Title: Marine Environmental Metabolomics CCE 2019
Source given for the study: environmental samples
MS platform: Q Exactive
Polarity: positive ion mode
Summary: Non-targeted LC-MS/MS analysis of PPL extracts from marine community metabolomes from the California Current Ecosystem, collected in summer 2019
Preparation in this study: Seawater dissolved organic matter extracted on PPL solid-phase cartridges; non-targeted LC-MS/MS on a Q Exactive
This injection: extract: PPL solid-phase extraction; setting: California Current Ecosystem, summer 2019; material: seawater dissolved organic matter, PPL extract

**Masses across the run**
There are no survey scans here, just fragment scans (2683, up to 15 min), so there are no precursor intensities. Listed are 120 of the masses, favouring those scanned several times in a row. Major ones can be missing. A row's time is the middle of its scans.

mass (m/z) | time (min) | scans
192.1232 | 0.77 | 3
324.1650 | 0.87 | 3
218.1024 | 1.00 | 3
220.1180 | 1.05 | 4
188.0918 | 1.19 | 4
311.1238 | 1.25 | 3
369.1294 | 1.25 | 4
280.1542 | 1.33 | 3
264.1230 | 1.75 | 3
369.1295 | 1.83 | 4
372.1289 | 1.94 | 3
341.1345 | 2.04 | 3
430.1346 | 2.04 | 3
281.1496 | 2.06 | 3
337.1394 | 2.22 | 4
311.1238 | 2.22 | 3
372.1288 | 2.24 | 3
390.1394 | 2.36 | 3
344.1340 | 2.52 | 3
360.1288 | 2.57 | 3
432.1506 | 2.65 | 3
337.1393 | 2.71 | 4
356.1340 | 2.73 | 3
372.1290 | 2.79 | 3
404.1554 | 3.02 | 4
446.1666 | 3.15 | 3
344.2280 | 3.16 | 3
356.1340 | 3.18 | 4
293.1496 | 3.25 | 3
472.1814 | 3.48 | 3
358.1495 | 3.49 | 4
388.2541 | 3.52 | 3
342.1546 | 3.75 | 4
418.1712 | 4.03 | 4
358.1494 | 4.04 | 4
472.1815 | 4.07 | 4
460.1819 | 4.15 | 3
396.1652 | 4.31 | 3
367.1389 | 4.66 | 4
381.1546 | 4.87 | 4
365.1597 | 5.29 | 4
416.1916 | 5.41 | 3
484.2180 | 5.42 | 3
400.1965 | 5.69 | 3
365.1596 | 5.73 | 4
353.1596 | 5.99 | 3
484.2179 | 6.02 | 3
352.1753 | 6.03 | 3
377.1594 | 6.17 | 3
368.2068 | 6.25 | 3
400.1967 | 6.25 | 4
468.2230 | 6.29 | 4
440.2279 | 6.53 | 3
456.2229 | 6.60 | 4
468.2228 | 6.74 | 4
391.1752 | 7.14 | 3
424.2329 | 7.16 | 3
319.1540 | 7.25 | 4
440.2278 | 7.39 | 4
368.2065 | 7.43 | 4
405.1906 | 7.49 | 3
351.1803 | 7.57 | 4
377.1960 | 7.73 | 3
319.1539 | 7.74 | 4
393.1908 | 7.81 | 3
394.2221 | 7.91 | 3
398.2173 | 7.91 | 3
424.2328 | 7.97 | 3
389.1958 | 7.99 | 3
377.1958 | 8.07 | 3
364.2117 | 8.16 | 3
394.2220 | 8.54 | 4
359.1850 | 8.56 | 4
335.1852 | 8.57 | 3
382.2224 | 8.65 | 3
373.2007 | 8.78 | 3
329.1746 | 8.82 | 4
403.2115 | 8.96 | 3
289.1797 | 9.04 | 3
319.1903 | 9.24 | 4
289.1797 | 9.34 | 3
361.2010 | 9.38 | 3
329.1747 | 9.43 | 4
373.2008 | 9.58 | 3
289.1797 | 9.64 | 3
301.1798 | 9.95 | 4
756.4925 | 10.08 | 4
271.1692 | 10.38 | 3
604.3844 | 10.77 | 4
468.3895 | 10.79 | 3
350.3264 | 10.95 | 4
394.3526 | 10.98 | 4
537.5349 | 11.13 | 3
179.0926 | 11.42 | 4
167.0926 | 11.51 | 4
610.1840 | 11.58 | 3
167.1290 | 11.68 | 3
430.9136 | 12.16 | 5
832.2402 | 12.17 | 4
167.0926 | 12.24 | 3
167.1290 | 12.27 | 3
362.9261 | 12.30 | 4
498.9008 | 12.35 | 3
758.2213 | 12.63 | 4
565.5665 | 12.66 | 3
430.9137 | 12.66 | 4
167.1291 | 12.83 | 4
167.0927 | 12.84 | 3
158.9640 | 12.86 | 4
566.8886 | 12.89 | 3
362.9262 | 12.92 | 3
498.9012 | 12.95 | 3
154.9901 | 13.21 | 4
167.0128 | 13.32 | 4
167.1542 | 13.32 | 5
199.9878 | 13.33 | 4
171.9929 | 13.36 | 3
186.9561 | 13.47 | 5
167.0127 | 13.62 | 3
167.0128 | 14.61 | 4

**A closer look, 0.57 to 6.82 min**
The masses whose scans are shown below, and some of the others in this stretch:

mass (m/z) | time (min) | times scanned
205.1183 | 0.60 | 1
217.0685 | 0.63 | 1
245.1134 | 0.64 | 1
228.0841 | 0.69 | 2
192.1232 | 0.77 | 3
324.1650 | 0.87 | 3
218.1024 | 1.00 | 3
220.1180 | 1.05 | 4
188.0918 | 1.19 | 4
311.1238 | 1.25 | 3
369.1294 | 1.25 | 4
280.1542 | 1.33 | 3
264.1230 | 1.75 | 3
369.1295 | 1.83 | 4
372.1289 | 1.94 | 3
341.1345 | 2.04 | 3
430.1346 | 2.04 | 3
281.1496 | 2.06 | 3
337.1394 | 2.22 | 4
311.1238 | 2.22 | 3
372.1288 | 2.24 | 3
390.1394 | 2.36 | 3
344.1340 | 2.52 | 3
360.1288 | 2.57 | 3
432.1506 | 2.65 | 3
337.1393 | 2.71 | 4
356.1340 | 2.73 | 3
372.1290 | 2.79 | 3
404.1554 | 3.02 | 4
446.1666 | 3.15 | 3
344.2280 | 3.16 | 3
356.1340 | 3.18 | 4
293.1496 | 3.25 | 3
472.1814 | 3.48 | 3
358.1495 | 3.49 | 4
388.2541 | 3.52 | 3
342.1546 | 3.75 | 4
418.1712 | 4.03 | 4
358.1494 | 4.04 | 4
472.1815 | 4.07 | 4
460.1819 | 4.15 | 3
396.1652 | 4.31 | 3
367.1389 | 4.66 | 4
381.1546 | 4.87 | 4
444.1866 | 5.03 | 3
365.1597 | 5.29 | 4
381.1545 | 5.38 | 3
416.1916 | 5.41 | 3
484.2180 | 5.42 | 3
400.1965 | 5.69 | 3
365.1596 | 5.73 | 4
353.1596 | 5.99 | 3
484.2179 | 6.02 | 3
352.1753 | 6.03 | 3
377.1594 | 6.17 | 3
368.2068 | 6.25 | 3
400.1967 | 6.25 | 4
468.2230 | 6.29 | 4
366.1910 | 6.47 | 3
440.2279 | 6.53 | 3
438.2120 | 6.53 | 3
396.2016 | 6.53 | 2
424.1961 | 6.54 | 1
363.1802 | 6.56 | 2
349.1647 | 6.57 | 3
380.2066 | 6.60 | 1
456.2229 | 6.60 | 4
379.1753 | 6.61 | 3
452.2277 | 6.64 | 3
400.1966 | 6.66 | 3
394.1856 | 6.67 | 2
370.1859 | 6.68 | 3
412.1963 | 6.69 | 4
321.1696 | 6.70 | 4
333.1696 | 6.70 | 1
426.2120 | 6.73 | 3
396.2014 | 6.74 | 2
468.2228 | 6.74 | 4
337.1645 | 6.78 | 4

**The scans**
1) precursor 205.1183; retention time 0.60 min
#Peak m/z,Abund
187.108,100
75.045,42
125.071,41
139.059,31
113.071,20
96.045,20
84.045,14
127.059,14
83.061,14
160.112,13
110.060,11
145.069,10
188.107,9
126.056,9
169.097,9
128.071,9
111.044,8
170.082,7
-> Composition C8H17N2O4+; not identified further.
Peak assignments: 75.045 C3H7O2+; 83.061 C4H7N2+; 84.045 C4H6NO+; 96.045 C5H6NO+; 110.060 C6H8NO+; 111.044 C6H7O2+; 113.071 C5H9N2O+ (loss of C3H8O3); 125.071 C6H9N2O+; 126.056 C6H8NO2+; 128.071 C6H10NO2+ (loss of C2H7NO2); 169.097 C8H13N2O2+ (loss of 2 H2O); 170.082 C8H12NO3+ (loss of H2O + NH3); 187.108 C8H15N2O3+ (loss of H2O)

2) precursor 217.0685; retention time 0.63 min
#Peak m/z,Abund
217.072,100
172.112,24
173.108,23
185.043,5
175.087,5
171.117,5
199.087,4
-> Best ion formula, uncertain: C7H14NaO6+. A better scan would help confirm this.

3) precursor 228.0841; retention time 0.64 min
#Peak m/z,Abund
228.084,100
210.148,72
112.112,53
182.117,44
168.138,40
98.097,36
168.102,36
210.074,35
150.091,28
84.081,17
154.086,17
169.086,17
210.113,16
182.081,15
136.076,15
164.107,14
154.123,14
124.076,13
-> Composition C8H15NNaO5+; not identified further. A better scan would help confirm this.

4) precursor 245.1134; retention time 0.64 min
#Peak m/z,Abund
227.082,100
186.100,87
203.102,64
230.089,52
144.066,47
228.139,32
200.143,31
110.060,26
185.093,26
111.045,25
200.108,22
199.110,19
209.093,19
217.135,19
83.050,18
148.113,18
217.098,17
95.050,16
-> Likely formula C10H16N2O5 ([M+H]+, ion C10H17N2O5+).
Structure candidates for C10H16N2O5 [M+H]+, most likely first: palythine, COC1C(=N)CC(O)(CO)CC1=NCC(=O)O, p=0.40; none of these, p=0.60
Peak assignments: 83.050 C5H7O+; 95.050 C6H7O+; 110.060 C6H8NO+; 111.045 C6H7O2+; 144.066 C6H10NO3+; 185.093 C8H13N2O3+ (loss of C2H4O2); 203.102 C8H15N2O4+ (loss of C2H2O); 209.093 C10H13N2O3+ (loss of 2 H2O)

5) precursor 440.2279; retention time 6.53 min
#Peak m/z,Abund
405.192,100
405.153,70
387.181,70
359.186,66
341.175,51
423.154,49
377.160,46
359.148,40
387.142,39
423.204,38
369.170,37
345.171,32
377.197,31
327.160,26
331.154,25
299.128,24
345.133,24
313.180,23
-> Likely formula C22H30O8 ([M+NH4]+, ion C22H34NO8+).
Peak assignments: 313.180 C20H25O3+; 327.160 C20H23O4+; 331.154 C19H23O5+; 341.175 C21H25O4+; 345.171 C20H25O5+; 359.186 C21H27O5+; 369.170 C22H25O5+; 377.160 C20H25O7+; 377.197 C21H29O6+ (loss of CH5NO2); 387.181 C22H27O6+ (loss of 2 H2O + NH3); 405.192 C22H29O7+ (loss of H2O + NH3)

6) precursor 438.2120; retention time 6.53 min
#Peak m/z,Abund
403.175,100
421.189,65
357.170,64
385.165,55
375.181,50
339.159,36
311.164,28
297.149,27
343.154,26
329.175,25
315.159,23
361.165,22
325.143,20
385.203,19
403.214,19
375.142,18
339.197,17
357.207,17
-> Likely formula C22H28O8 ([M+NH4]+, ion C22H32NO8+).
Peak assignments: 297.149 C19H21O3+; 311.164 C20H23O3+; 315.159 C19H23O4+; 325.143 C20H21O4+; 329.175 C20H25O4+; 339.159 C21H23O4+; 343.154 C20H23O5+; 357.170 C21H25O5+; 361.165 C20H25O6+ (loss of C2H7NO2); 375.181 C21H27O6+ (loss of CH5NO2); 385.165 C22H25O6+ (loss of 2 H2O + NH3); 403.175 C22H27O7+ (loss of H2O + NH3); 421.189 C22H29O8+ (loss of NH3)

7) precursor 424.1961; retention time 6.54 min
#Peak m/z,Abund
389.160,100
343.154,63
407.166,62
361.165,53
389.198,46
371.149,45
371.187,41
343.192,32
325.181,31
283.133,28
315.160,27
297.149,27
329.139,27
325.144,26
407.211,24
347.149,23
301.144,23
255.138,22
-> Likely formula C21H26O8 ([M+NH4]+, ion C21H30NO8+).
Peak assignments: 255.138 C17H19O2+; 283.133 C18H19O3+; 297.149 C19H21O3+; 301.144 C18H21O4+; 315.160 C19H23O4+; 325.144 C20H21O4+; 329.139 C19H21O5+; 343.154 C20H23O5+; 347.149 C19H23O6+ (loss of C2H7NO2); 361.165 C20H25O6+ (loss of CH5NO2); 389.160 C21H25O7+ (loss of H2O + NH3)

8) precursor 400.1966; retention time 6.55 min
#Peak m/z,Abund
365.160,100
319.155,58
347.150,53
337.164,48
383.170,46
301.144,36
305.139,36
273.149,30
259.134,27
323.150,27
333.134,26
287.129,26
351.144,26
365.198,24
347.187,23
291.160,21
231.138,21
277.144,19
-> Likely formula C19H26O8 ([M+NH4]+, ion C19H30NO8+).
Peak assignments: 231.138 C15H19O2+; 259.134 C16H19O3+; 273.149 C17H21O3+; 277.144 C16H21O4+; 287.129 C17H19O4+; 291.160 C17H23O4+; 301.144 C18H21O4+; 305.139 C17H21O5+; 319.155 C18H23O5+; 323.150 C17H23O6+ (loss of C2H7NO2); 333.134 C18H21O6+; 347.150 C19H23O6+ (loss of 2 H2O + NH3); 365.160 C19H25O7+ (loss of H2O + NH3)

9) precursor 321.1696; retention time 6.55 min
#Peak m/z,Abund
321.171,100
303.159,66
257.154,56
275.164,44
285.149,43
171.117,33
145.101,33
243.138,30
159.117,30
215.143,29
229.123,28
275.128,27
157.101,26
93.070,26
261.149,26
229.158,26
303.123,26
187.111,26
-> Composition C18H25O5+; not identified further.
Peak assignments: 93.070 C7H9+; 159.117 C12H15+; 171.117 C13H15+; 187.111 C13H15O+; 215.143 C15H19O+; 229.123 C15H17O2+ (loss of C3H8O3); 243.138 C16H19O2+ (loss of C2H6O3); 257.154 C17H21O2+ (loss of CH2O2 + H2O); 261.149 C16H21O3+ (loss of C2H4O2); 275.128 C16H19O4+ (loss of C2H6O); 275.164 C17H23O3+ (loss of CH2O2); 285.149 C18H21O3+ (loss of 2 H2O); 303.159 C18H23O4+ (loss of H2O); 321.171 C18H25O5+ precursor

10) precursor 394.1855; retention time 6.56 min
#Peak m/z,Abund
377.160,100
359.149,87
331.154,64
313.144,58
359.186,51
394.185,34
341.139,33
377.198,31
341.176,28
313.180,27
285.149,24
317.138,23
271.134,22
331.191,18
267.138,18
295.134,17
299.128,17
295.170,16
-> Composition C20H28NO7+; not identified further.
Peak assignments: 267.138 C18H19O2+; 271.134 C17H19O3+; 285.149 C18H21O3+; 295.134 C19H19O3+; 299.128 C18H19O4+; 313.144 C19H21O4+; 317.138 C18H21O5+ (loss of C2H7NO2); 331.154 C19H23O5+ (loss of CH5NO2); 341.139 C20H21O5+ (loss of 2 H2O + NH3); 359.149 C20H23O6+ (loss of H2O + NH3); 377.160 C20H25O7+ (loss of NH3); 394.185 C20H28NO7+ precursor

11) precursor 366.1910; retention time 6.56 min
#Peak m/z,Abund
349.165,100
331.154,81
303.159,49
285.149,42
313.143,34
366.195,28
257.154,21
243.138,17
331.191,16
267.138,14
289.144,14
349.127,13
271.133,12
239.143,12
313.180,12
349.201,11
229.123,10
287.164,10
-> Composition C19H28NO6+; not identified further.
Peak assignments: 229.123 C15H17O2+; 239.143 C17H19O+; 243.138 C16H19O2+; 257.154 C17H21O2+; 267.138 C18H19O2+; 271.133 C17H19O3+; 285.149 C18H21O3+; 287.164 C18H23O3+ (loss of CH5NO3); 289.144 C17H21O4+ (loss of C2H7NO2); 303.159 C18H23O4+ (loss of CH5NO2); 313.143 C19H21O4+ (loss of 2 H2O + NH3); 331.154 C19H23O5+ (loss of H2O + NH3); 349.165 C19H25O6+ (loss of NH3); 366.195 C19H28NO6+ precursor

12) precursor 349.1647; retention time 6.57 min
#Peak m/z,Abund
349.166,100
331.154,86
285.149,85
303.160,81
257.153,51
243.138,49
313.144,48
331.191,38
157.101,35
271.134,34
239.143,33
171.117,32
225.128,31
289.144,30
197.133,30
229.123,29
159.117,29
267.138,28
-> Composition C19H25O6+; not identified further.
Peak assignments: 159.117 C12H15+; 171.117 C13H15+; 197.133 C15H17+; 225.128 C16H17O+; 229.123 C15H17O2+; 239.143 C17H19O+; 243.138 C16H19O2+; 267.138 C18H19O2+; 271.134 C17H19O3+ (loss of C2H6O3); 285.149 C18H21O3+ (loss of CH2O2 + H2O); 289.144 C17H21O4+ (loss of C2H4O2); 303.160 C18H23O4+ (loss of CH2O2); 313.144 C19H21O4+ (loss of 2 H2O); 331.154 C19H23O5+ (loss of H2O); 349.166 C19H25O6+ precursor

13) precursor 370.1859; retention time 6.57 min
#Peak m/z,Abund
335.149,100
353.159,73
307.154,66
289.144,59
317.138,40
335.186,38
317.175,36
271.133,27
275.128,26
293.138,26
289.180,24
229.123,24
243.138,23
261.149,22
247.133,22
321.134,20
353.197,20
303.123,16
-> Likely formula C18H24O7 ([M+NH4]+, ion C18H28NO7+).
Peak assignments: 229.123 C15H17O2+; 243.138 C16H19O2+; 247.133 C15H19O3+; 261.149 C16H21O3+; 271.133 C17H19O3+; 275.128 C16H19O4+; 289.144 C17H21O4+; 293.138 C16H21O5+ (loss of C2H7NO2); 303.123 C17H19O5+; 307.154 C17H23O5+ (loss of CH5NO2); 321.134 C17H21O6+; 335.149 C18H23O6+ (loss of H2O + NH3)

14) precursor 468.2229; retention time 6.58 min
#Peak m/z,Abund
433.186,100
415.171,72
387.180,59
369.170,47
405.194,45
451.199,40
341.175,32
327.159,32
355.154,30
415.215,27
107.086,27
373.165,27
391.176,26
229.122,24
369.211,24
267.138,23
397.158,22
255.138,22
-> Likely formula C23H30O9 ([M+NH4]+, ion C23H34NO9+).
Peak assignments: 107.086 C8H11+; 229.122 C15H17O2+; 255.138 C17H19O2+; 327.159 C20H23O4+; 341.175 C21H25O4+; 355.154 C21H23O5+; 369.170 C22H25O5+; 373.165 C21H25O6+; 391.176 C21H27O7+ (loss of C2H7NO2); 433.186 C23H29O8+ (loss of H2O + NH3); 451.199 C23H31O9+ (loss of NH3)

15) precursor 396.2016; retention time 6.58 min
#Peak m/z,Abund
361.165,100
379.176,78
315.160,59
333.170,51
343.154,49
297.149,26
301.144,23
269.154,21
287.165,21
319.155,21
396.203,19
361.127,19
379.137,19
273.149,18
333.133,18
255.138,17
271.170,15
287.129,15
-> Likely formula C20H26O7 ([M+NH4]+, ion C20H30NO7+).
Peak assignments: 269.154 C18H21O2+; 271.170 C18H23O2+; 273.149 C17H21O3+; 287.129 C17H19O4+; 287.165 C18H23O3+; 297.149 C19H21O3+; 301.144 C18H21O4+; 315.160 C19H23O4+; 319.155 C18H23O5+ (loss of C2H7NO2); 333.170 C19H25O5+ (loss of CH5NO2); 343.154 C20H23O5+ (loss of 2 H2O + NH3); 361.165 C20H25O6+ (loss of H2O + NH3); 379.176 C20H27O7+ (loss of NH3); 396.203 C20H30NO7+ precursor

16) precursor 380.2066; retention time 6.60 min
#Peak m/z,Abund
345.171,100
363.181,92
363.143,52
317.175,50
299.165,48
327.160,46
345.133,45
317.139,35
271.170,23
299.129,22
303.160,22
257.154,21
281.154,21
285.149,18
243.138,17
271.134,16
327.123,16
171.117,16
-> Likely formula C20H26O6 ([M+NH4]+, ion C20H30NO6+).
Peak assignments: 171.117 C13H15+; 257.154 C17H21O2+; 271.134 C17H19O3+; 271.170 C18H23O2+; 281.154 C19H21O2+; 285.149 C18H21O3+; 299.129 C18H19O4+; 299.165 C19H23O3+; 303.160 C18H23O4+ (loss of C2H7NO2); 317.139 C18H21O5+; 317.175 C19H25O4+ (loss of CH5NO2); 327.160 C20H23O4+ (loss of 2 H2O + NH3); 345.171 C20H25O5+ (loss of H2O + NH3); 363.181 C20H27O6+ (loss of NH3)

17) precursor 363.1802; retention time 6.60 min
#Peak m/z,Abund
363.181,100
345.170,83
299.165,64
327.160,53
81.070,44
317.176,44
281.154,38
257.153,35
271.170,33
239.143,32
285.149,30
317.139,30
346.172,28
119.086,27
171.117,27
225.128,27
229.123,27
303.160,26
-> Composition C20H27O6+; not identified further.
Peak assignments: 81.070 C6H9+; 119.086 C9H11+; 171.117 C13H15+; 225.128 C16H17O+; 229.123 C15H17O2+; 239.143 C17H19O+; 271.170 C18H23O2+ (loss of C2H4O4); 281.154 C19H21O2+; 285.149 C18H21O3+ (loss of C2H6O3); 299.165 C19H23O3+ (loss of CH2O2 + H2O); 303.160 C18H23O4+ (loss of C2H4O2); 317.139 C18H21O5+ (loss of C2H6O); 317.176 C19H25O4+ (loss of CH2O2); 327.160 C20H23O4+ (loss of 2 H2O); 345.170 C20H25O5+ (loss of H2O); 363.181 C20H27O6+ precursor

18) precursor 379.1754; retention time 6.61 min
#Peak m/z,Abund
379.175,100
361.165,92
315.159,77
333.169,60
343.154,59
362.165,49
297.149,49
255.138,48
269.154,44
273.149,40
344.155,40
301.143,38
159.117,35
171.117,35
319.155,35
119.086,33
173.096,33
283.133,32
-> Likely formula C20H26O7 ([M+H]+, ion C20H27O7+).
Peak assignments: 119.086 C9H11+; 159.117 C12H15+; 171.117 C13H15+; 269.154 C18H21O2+; 273.149 C17H21O3+; 283.133 C18H19O3+; 297.149 C19H21O3+; 319.155 C18H23O5+ (loss of C2H4O2); 361.165 C20H25O6+ (loss of H2O); 379.175 C20H27O7+ precursor

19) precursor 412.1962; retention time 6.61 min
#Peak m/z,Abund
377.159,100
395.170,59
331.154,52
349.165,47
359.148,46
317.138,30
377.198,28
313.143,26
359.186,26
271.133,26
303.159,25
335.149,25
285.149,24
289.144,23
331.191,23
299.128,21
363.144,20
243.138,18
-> Likely formula C20H26O8 ([M+NH4]+, ion C20H30NO8+).
Peak assignments: 243.138 C16H19O2+; 271.133 C17H19O3+; 285.149 C18H21O3+; 289.144 C17H21O4+; 299.128 C18H19O4+; 303.159 C18H23O4+; 317.138 C18H21O5+; 349.165 C19H25O6+ (loss of CH5NO2); 363.144 C19H23O7+; 377.159 C20H25O7+ (loss of H2O + NH3)

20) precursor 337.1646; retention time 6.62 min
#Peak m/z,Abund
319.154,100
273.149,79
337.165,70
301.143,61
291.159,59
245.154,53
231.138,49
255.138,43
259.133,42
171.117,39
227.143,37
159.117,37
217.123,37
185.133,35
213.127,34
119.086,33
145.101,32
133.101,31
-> Composition C18H25O6+; not identified further.
Peak assignments: 119.086 C9H11+; 133.101 C10H13+; 159.117 C12H15+; 171.117 C13H15+; 185.133 C14H17+; 213.127 C15H17O+; 217.123 C14H17O2+; 227.143 C16H19O+; 231.138 C15H19O2+; 245.154 C16H21O2+ (loss of C2H4O4); 259.133 C16H19O3+ (loss of C2H6O3); 273.149 C17H21O3+ (loss of CH2O2 + H2O); 291.159 C17H23O4+ (loss of CH2O2); 301.143 C18H21O4+ (loss of 2 H2O); 319.154 C18H23O5+ (loss of H2O); 337.165 C18H25O6+ precursor

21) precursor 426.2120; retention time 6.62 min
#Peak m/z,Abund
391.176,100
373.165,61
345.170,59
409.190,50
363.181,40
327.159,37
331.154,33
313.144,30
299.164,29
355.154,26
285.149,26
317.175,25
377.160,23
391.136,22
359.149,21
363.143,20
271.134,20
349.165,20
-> Likely formula C21H28O8 ([M+NH4]+, ion C21H32NO8+).
Peak assignments: 285.149 C18H21O3+; 299.164 C19H23O3+; 313.144 C19H21O4+; 317.175 C19H25O4+; 327.159 C20H23O4+; 331.154 C19H23O5+; 345.170 C20H25O5+; 349.165 C19H25O6+ (loss of C2H7NO2); 355.154 C21H23O5+; 359.149 C20H23O6+; 363.181 C20H27O6+ (loss of CH5NO2); 373.165 C21H25O6+ (loss of 2 H2O + NH3); 377.160 C20H25O7+; 391.176 C21H27O7+ (loss of H2O + NH3)

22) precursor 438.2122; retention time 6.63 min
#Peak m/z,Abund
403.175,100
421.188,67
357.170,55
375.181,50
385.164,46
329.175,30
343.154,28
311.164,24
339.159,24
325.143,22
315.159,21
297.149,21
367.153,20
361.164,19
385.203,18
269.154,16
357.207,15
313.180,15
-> Likely formula C22H28O8 ([M+NH4]+, ion C22H32NO8+).
Peak assignments: 269.154 C18H21O2+; 297.149 C19H21O3+; 311.164 C20H23O3+; 313.180 C20H25O3+; 315.159 C19H23O4+; 325.143 C20H21O4+; 329.175 C20H25O4+; 343.154 C20H23O5+; 357.170 C21H25O5+; 375.181 C21H27O6+ (loss of CH5NO2); 403.175 C22H27O7+ (loss of H2O + NH3); 421.188 C22H29O8+ (loss of NH3)

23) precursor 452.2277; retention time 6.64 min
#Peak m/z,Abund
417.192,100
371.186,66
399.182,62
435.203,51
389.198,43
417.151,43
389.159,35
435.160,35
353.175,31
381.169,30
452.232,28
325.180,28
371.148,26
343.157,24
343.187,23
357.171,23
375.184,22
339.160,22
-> Likely formula C23H30O8 ([M+NH4]+, ion C23H34NO8+).
Peak assignments: 325.180 C21H25O3+; 339.160 C21H23O4+; 353.175 C22H25O4+; 357.171 C21H25O5+; 371.186 C22H27O5+; 389.198 C22H29O6+ (loss of CH5NO2); 399.182 C23H27O6+ (loss of 2 H2O + NH3); 417.192 C23H29O7+ (loss of H2O + NH3); 435.203 C23H31O8+ (loss of NH3); 452.232 C23H34NO8+ precursor

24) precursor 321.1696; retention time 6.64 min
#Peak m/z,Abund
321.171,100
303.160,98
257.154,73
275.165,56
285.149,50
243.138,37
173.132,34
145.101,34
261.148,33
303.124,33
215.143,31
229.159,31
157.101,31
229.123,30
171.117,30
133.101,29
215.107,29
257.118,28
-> Composition C18H25O5+; not identified further.
Peak assignments: 133.101 C10H13+; 171.117 C13H15+; 173.132 C13H17+; 215.107 C14H15O2+; 215.143 C15H19O+; 229.123 C15H17O2+ (loss of C3H8O3); 229.159 C16H21O+ (loss of C2H4O4); 243.138 C16H19O2+ (loss of C2H6O3); 257.118 C16H17O3+; 257.154 C17H21O2+ (loss of CH2O2 + H2O); 275.165 C17H23O3+ (loss of CH2O2); 285.149 C18H21O3+ (loss of 2 H2O); 303.160 C18H23O4+ (loss of H2O); 321.171 C18H25O5+ precursor

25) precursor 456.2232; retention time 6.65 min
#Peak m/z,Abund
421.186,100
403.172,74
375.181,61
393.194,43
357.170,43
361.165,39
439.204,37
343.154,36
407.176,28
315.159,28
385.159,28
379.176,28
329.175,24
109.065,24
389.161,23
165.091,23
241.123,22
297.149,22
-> Likely formula C22H30O9 ([M+NH4]+, ion C22H34NO9+).
Peak assignments: 109.065 C7H9O+; 165.091 C10H13O2+; 241.123 C16H17O2+; 297.149 C19H21O3+; 329.175 C20H25O4+; 343.154 C20H23O5+; 357.170 C21H25O5+; 361.165 C20H25O6+; 375.181 C21H27O6+; 379.176 C20H27O7+ (loss of C2H7NO2); 389.161 C21H25O7+; 421.186 C22H29O8+ (loss of H2O + NH3)

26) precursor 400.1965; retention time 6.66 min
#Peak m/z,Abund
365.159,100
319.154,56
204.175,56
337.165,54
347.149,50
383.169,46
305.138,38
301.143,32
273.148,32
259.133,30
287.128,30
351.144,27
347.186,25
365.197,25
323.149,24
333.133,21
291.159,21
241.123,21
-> Composition C19H30NO8+; not identified further.
Peak assignments: 204.175 C14H22N+; 241.123 C16H17O2+; 259.133 C16H19O3+; 273.148 C17H21O3+; 287.128 C17H19O4+; 291.159 C17H23O4+; 301.143 C18H21O4+; 305.138 C17H21O5+; 319.154 C18H23O5+; 323.149 C17H23O6+ (loss of C2H7NO2); 333.133 C18H21O6+; 337.165 C18H25O6+ (loss of CH5NO2); 365.159 C19H25O7+ (loss of H2O + NH3)

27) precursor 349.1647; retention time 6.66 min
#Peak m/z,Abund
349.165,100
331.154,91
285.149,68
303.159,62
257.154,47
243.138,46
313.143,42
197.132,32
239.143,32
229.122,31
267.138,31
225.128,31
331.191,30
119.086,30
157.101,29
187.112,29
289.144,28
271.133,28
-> Composition C19H25O6+; not identified further.
Peak assignments: 119.086 C9H11+; 187.112 C13H15O+; 197.132 C15H17+; 225.128 C16H17O+; 239.143 C17H19O+; 243.138 C16H19O2+; 257.154 C17H21O2+ (loss of C2H4O4); 267.138 C18H19O2+; 271.133 C17H19O3+ (loss of C2H6O3); 285.149 C18H21O3+ (loss of CH2O2 + H2O); 289.144 C17H21O4+ (loss of C2H4O2); 303.159 C18H23O4+ (loss of CH2O2); 313.143 C19H21O4+ (loss of 2 H2O); 331.154 C19H23O5+ (loss of H2O); 349.165 C19H25O6+ precursor

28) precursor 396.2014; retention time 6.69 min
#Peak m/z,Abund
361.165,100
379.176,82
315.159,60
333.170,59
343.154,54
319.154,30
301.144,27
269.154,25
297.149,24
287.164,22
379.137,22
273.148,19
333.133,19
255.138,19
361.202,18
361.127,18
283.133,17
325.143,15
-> Likely formula C20H26O7 ([M+NH4]+, ion C20H30NO7+).
Peak assignments: 255.138 C17H19O2+; 269.154 C18H21O2+; 283.133 C18H19O3+; 287.164 C18H23O3+; 297.149 C19H21O3+; 301.144 C18H21O4+; 315.159 C19H23O4+; 319.154 C18H23O5+ (loss of C2H7NO2); 333.170 C19H25O5+ (loss of CH5NO2); 361.165 C20H25O6+ (loss of H2O + NH3); 379.176 C20H27O7+ (loss of NH3)

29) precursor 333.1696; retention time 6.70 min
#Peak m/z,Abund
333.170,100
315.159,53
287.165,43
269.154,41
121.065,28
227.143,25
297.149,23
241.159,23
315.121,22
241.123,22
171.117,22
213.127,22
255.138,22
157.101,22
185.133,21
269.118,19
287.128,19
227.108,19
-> Composition C19H25O5+; not identified further.
Peak assignments: 121.065 C8H9O+; 171.117 C13H15+; 185.133 C14H17+; 213.127 C15H17O+; 227.108 C15H15O2+; 227.143 C16H19O+; 241.123 C16H17O2+ (loss of C3H8O3); 241.159 C17H21O+ (loss of C2H4O4); 255.138 C17H19O2+ (loss of C2H6O3); 269.118 C17H17O3+; 269.154 C18H21O2+ (loss of CH2O2 + H2O); 287.128 C17H19O4+ (loss of C2H6O); 287.165 C18H23O3+ (loss of CH2O2); 297.149 C19H21O3+ (loss of 2 H2O); 315.159 C19H23O4+ (loss of H2O); 333.170 C19H25O5+ precursor

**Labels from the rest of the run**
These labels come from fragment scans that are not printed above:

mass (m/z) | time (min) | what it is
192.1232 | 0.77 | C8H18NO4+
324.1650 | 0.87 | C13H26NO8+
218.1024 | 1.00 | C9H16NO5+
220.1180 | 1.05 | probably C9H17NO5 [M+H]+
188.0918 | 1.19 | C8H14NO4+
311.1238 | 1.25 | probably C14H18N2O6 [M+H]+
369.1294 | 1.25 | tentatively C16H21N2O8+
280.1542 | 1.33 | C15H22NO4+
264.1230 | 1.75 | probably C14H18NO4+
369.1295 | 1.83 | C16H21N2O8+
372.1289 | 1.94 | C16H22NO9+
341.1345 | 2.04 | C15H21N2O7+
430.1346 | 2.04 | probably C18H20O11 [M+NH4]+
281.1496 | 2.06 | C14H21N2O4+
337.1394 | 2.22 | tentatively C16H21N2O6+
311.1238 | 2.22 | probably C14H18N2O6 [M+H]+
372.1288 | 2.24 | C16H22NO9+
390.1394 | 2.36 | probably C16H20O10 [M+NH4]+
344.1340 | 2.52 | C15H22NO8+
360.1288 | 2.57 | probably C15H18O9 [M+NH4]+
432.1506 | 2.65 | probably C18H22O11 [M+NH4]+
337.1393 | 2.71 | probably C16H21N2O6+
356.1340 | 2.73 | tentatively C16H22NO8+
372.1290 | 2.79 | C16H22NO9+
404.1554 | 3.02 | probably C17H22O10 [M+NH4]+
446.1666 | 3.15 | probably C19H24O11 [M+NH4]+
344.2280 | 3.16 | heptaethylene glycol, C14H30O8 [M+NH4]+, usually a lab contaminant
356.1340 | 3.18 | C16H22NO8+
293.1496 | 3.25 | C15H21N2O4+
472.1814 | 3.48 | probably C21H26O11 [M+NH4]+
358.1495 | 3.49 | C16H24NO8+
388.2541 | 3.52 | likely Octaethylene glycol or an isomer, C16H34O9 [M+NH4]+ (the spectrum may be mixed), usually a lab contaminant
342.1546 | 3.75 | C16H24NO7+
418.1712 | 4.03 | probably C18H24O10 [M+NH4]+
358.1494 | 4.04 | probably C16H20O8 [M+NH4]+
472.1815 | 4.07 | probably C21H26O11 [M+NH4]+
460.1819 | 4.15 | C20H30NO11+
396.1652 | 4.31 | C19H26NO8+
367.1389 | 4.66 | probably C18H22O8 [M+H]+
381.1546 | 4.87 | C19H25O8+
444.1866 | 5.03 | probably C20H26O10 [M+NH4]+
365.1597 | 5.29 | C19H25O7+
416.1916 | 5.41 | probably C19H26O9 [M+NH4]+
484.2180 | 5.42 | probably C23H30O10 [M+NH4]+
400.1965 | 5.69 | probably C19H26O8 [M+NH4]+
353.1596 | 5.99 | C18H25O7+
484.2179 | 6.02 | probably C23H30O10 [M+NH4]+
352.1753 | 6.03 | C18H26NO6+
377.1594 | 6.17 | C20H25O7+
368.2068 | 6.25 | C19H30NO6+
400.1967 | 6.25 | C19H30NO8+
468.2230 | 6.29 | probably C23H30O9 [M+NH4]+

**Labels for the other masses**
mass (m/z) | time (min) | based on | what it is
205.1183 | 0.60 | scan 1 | C8H17N2O4+
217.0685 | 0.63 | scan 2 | tentatively C7H14NaO6+
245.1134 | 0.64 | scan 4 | probably C10H16N2O5 [M+H]+
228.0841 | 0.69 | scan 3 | probably C8H15NNaO5+
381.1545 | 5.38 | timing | probably [M+H-H2O]+ of the molecule that gives 416.1916 (C19H26O9)
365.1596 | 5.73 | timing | probably [M+H-H2O]+ of the molecule that gives 400.1965 (C19H26O8)
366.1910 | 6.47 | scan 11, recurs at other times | C19H28NO6+ (perhaps background, or a peak's tail)
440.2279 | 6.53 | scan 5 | probably C22H30O8 [M+NH4]+
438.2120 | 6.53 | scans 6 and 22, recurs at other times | probably C22H28O8 [M+NH4]+ (perhaps background, or a peak's tail)
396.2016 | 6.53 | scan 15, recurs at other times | probably C20H26O7 [M+NH4]+ (perhaps background, or a peak's tail)
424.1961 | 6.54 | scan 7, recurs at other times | probably C21H26O8 [M+NH4]+ (perhaps background, or a peak's tail)
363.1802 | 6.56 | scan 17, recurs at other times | C20H27O6+ (perhaps background, or a peak's tail)
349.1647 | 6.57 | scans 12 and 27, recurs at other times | C19H25O6+ (perhaps background, or a peak's tail)
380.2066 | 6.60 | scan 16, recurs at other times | probably C20H26O6 [M+NH4]+ (perhaps background, or a peak's tail)
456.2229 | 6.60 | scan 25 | probably C22H30O9 [M+NH4]+
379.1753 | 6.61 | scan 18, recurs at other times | probably C20H26O7 [M+H]+ (perhaps background, or a peak's tail)
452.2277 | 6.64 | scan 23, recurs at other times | probably C23H30O8 [M+NH4]+ (perhaps background, or a peak's tail)
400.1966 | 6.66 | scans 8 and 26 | probably C19H26O8 [M+NH4]+
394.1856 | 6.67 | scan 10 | C20H28NO7+
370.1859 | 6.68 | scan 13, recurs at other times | probably C18H24O7 [M+NH4]+ (perhaps background, or a peak's tail)
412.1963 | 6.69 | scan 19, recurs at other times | probably C20H26O8 [M+NH4]+ (perhaps background, or a peak's tail)
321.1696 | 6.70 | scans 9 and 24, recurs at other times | C18H25O5+ (perhaps background, or a peak's tail)
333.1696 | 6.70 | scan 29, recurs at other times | C19H25O5+ (perhaps background, or a peak's tail)
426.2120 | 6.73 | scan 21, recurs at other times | probably C21H28O8 [M+NH4]+ (perhaps background, or a peak's tail)
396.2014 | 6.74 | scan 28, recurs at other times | probably C20H26O7 [M+NH4]+ (perhaps background, or a peak's tail)
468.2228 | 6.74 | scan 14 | probably C23H30O9 [M+NH4]+
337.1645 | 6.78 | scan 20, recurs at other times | C18H25O6+ (perhaps background, or a peak's tail)

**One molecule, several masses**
- At 5.41 min, 2 masses probably come from one molecule, C19H26O9: 416.1916 [M+NH4]+ and 381.1545 [M+H-H2O]+.
- At 5.69 min, 2 masses probably come from one molecule, C19H26O8: 400.1965 [M+NH4]+ and 365.1596 [M+H-H2O]+.